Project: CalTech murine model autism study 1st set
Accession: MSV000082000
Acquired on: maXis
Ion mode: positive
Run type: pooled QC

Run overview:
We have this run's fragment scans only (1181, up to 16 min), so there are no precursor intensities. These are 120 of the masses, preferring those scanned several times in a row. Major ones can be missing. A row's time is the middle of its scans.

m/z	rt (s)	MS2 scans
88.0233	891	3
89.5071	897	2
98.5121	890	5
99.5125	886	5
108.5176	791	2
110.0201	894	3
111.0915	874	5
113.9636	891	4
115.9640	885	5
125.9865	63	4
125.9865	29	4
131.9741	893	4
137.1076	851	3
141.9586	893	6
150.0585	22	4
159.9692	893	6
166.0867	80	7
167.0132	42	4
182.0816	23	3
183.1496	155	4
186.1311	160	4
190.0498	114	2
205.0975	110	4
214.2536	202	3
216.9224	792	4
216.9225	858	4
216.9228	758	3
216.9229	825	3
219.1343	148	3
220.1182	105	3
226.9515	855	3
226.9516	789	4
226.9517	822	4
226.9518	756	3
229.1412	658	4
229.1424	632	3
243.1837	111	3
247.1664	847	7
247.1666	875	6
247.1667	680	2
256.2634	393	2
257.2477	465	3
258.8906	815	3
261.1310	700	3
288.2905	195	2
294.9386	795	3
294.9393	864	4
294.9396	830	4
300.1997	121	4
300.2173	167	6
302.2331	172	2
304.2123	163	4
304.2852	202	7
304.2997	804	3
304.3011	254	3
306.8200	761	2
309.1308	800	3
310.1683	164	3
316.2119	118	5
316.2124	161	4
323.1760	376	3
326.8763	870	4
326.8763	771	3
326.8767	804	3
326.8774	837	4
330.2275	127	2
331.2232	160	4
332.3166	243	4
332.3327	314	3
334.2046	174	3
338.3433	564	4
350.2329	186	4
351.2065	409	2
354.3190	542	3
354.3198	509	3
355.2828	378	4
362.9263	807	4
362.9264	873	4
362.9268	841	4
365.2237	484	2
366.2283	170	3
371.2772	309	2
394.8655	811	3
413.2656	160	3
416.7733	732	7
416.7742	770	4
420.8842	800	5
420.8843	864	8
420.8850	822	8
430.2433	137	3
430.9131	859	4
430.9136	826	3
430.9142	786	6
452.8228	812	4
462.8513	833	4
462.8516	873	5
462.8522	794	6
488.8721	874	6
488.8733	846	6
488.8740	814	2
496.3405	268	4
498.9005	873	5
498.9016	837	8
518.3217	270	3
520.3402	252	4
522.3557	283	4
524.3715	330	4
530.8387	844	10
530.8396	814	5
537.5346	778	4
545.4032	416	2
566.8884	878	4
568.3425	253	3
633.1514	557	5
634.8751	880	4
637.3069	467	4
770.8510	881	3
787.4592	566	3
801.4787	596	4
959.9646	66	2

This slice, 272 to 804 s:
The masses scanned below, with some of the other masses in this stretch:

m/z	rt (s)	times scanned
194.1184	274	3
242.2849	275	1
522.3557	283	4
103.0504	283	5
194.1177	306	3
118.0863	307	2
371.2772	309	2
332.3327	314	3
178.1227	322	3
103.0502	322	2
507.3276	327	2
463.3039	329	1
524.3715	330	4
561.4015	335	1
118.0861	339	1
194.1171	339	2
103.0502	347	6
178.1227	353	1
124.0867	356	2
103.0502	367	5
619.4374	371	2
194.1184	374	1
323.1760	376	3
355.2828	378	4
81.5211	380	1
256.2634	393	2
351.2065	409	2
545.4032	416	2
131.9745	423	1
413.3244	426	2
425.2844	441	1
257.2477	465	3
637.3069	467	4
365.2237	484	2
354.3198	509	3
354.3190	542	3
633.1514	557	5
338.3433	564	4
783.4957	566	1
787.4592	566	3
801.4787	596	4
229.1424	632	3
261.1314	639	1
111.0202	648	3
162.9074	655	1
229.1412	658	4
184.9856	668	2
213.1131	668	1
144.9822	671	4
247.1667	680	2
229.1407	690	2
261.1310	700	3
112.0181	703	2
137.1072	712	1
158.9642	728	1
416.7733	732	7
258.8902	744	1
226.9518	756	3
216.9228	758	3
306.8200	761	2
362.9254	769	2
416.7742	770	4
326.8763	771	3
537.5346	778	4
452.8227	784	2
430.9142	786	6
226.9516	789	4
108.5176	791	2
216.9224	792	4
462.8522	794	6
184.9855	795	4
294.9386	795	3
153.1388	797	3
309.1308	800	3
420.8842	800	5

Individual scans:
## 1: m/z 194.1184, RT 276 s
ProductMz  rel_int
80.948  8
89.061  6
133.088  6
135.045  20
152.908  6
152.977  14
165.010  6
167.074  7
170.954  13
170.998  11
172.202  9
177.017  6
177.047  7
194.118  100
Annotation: Tentative composition C11H16NO2+. A better scan would help confirm this.

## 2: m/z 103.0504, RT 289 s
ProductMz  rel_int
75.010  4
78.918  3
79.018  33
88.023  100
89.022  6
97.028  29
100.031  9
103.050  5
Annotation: Tentative composition C3H7N2O2+. Much of the strong signal is not assigned to this ion.

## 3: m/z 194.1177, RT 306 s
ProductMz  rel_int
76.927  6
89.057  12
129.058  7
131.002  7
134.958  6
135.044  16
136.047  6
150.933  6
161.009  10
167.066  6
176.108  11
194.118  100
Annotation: Ion formula C11H16NO2+; adduct and structure open.

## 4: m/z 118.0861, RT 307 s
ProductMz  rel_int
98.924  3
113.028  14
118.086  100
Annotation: Tentative composition C5H12NO2+.

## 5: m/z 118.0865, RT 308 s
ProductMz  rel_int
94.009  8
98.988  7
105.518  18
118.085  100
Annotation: Ion formula C5H12NO2+; adduct and structure open.

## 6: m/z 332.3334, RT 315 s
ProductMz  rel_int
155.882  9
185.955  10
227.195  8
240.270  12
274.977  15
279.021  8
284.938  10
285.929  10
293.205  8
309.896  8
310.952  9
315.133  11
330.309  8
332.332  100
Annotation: Tentative composition C23H42N+. A better scan would help confirm this.

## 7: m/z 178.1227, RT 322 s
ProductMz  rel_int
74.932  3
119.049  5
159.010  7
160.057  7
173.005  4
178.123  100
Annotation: Tentative composition C11H16NO+.

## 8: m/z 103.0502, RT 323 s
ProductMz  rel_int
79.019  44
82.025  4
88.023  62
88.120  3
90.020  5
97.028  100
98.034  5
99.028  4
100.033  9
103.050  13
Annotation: Tentative composition C3H7N2O2+. Much of the strong signal is not assigned to this ion.

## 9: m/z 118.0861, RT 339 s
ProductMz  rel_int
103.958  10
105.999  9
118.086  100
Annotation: Tentative composition C5H12NO2+. A better scan would help confirm this.

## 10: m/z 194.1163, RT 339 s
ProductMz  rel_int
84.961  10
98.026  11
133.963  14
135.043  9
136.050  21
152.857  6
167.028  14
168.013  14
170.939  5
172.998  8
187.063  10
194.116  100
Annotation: Tentative composition C11H16NO2+. A better scan would help confirm this.

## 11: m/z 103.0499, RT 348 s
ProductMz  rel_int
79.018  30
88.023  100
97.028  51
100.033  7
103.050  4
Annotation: Tentative composition C3H7N2O2+. A better scan would help confirm this. Much of the strong signal is not assigned to this ion.

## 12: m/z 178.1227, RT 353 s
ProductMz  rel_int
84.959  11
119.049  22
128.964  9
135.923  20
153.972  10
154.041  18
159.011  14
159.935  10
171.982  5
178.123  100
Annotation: Tentative composition C11H16NO+.

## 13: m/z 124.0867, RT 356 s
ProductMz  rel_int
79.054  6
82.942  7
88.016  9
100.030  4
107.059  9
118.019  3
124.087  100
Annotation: Ion C6H10N3+, likely [M+H]+ of C6H9N3; structure open.

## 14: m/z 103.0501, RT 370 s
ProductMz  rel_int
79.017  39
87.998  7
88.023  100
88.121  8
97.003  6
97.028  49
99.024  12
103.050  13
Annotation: Tentative composition C3H7N2O2+. A better scan would help confirm this. Much of the strong signal is not assigned to this ion.

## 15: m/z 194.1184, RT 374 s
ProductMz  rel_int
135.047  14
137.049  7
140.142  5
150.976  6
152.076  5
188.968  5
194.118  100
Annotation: Ion formula C11H16NO2+; adduct and structure open. A better scan would help confirm this.

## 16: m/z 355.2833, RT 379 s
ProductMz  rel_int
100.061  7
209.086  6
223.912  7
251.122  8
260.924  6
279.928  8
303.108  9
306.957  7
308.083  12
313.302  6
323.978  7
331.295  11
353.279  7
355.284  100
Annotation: Ion formula C21H39O4+; adduct and structure open. A better scan would help confirm this.

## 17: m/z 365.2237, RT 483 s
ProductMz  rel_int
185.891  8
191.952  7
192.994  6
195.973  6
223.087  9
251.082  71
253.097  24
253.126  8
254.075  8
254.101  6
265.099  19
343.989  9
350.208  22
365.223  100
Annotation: Tentative composition C23H29N2O2+. (p = 0.64).
Annotated peaks:
365.223 C23H29N2O2+ precursor
253.097 C15H13N2O2+
251.082 C15H11N2O2+
223.087 C14H11N2O+
Candidates for C23H28N2O2 [M+H]+, with the chance of each:
1-(butylamino)-4-(3-methylbutylamino)anthracene-9,10-dione, CCCCNc1ccc(NCCC(C)C)c2c1C(=O)c1ccccc1C2=O, p=0.10
1-(butylamino)-4-(pentan-2-ylamino)anthracene-9,10-dione, CCCCNc1ccc(NC(C)CCC)c2c1C(=O)c1ccccc1C2=O, p=0.05
CCCCNc1ccc(N(C)CCCC)c2c1C(=O)c1ccccc1C2=O (in silico), p=0.05
CCCCCNc1ccc(NCCCC)c2c1C(=O)c1ccccc1C2=O (in silico), p=0.03
not listed, p=0.77

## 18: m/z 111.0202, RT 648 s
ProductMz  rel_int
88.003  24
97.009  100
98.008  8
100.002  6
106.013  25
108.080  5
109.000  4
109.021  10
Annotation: Unknown.

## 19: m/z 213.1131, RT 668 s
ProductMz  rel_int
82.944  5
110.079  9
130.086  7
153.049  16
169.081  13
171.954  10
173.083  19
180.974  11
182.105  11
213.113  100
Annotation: Tentatively Rabenzazole, Cc1cc(C)n(-c2nc3ccccc3[nH]2)n1 (C12H12N4, [M+H]+).

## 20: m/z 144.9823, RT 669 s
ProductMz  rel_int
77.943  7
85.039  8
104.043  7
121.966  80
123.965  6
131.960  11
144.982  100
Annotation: Likely inorganic or metal-containing ion. (p = 0.80)

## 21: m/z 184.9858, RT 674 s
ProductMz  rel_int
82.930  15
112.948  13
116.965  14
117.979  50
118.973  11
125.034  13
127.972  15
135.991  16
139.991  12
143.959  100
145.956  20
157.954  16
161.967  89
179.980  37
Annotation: Likely inorganic or metal-containing ion. (p = 0.80)

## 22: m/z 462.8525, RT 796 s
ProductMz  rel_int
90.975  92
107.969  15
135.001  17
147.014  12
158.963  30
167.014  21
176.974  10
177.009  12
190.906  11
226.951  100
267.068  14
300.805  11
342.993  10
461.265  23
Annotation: Likely inorganic or metal-containing ion. A better scan would help confirm this. (p = 0.51)

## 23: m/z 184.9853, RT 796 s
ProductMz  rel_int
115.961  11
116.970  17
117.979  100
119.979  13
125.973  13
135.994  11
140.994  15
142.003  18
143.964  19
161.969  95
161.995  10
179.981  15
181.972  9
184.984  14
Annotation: Likely inorganic or metal-containing ion. (p = 0.80)

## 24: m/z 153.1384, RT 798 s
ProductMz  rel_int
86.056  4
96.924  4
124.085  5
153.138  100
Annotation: Tentative composition C9H17N2+.

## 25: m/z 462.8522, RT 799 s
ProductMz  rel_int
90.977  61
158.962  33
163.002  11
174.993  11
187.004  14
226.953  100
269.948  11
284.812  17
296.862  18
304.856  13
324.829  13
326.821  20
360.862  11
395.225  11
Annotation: Likely inorganic or metal-containing ion. A better scan would help confirm this. (p = 0.58)

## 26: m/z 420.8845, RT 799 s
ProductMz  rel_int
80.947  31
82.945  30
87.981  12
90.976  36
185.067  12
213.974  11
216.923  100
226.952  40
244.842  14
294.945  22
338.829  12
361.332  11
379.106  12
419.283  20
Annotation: Likely inorganic or metal-containing ion. A better scan would help confirm this. (p = 0.69)

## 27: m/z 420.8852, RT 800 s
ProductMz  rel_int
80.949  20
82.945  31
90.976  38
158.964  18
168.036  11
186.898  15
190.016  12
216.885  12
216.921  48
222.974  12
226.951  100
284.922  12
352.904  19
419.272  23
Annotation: Likely inorganic or metal-containing ion. A better scan would help confirm this. (p = 0.57)

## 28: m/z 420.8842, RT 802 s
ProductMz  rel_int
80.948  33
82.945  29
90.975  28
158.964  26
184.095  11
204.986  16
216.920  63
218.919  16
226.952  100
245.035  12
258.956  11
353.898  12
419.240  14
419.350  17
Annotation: Likely inorganic or metal-containing ion. A better scan would help confirm this. (p = 0.66)

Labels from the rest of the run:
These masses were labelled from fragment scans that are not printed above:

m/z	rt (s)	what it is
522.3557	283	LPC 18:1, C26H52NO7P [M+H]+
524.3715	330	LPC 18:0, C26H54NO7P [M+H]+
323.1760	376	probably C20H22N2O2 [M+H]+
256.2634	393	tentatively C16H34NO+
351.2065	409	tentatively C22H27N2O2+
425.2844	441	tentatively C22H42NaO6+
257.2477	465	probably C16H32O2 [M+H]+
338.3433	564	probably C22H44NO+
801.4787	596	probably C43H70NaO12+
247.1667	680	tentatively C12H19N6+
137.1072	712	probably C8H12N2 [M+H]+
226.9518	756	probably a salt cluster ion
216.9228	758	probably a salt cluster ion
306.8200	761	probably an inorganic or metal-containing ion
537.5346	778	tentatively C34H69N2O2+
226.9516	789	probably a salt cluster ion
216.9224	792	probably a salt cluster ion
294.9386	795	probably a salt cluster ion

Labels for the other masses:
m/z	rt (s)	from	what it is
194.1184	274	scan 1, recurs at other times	tentatively C11H16NO2+ (perhaps background, or a peak's tail)
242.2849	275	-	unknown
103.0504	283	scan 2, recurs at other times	tentatively C3H7N2O2+ (the spectrum may be mixed) (perhaps background, or a peak's tail)
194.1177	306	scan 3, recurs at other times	probably C11H16NO2+ (perhaps background, or a peak's tail)
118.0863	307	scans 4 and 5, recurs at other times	tentatively C5H12NO2+ (perhaps background, or a peak's tail)
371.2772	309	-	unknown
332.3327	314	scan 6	tentatively C23H42N+
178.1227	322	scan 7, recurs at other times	tentatively C11H16NO+ (perhaps background, or a peak's tail)
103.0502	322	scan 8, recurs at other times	tentatively C3H7N2O2+ (the spectrum may be mixed) (perhaps background, or a peak's tail)
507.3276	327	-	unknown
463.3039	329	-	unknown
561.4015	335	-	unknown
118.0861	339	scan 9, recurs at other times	tentatively C5H12NO2+ (perhaps background, or a peak's tail)
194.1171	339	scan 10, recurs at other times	tentatively C11H16NO2+ (perhaps background, or a peak's tail)
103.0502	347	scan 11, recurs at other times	tentatively C3H7N2O2+ (the spectrum may be mixed) (perhaps background, or a peak's tail)
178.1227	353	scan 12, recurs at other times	tentatively C11H16NO+ (perhaps background, or a peak's tail)
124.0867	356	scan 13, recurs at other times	probably C6H9N3 [M+H]+ (perhaps background, or a peak's tail)
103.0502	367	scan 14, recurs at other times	tentatively C3H7N2O2+ (the spectrum may be mixed) (perhaps background, or a peak's tail)
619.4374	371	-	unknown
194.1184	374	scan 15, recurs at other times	probably C11H16NO2+ (perhaps background, or a peak's tail)
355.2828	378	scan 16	probably C21H39O4+
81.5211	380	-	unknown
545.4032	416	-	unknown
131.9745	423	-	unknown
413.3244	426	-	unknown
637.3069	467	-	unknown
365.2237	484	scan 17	tentatively C23H29N2O2+
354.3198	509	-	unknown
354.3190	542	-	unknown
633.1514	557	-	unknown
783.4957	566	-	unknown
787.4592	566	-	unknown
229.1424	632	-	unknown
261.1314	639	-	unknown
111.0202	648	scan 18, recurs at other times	unknown (perhaps background, or a peak's tail)
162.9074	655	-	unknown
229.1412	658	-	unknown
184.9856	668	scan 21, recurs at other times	probably an inorganic or metal-containing ion (perhaps background, or a peak's tail)
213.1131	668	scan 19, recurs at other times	tentatively Rabenzazole, C12H12N4 [M+H]+ (perhaps background, or a peak's tail)
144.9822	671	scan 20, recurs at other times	probably an inorganic or metal-containing ion (perhaps background, or a peak's tail)
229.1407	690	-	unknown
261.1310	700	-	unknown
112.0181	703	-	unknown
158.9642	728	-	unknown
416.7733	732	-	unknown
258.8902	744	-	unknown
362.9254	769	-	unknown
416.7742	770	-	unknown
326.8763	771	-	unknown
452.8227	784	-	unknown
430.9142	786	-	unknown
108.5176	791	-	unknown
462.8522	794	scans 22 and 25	probably an inorganic or metal-containing ion
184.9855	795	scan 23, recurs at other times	probably an inorganic or metal-containing ion (perhaps background, or a peak's tail)
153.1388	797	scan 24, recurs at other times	tentatively C9H17N2+ (perhaps background, or a peak's tail)
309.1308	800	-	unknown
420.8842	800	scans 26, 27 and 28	probably an inorganic or metal-containing ion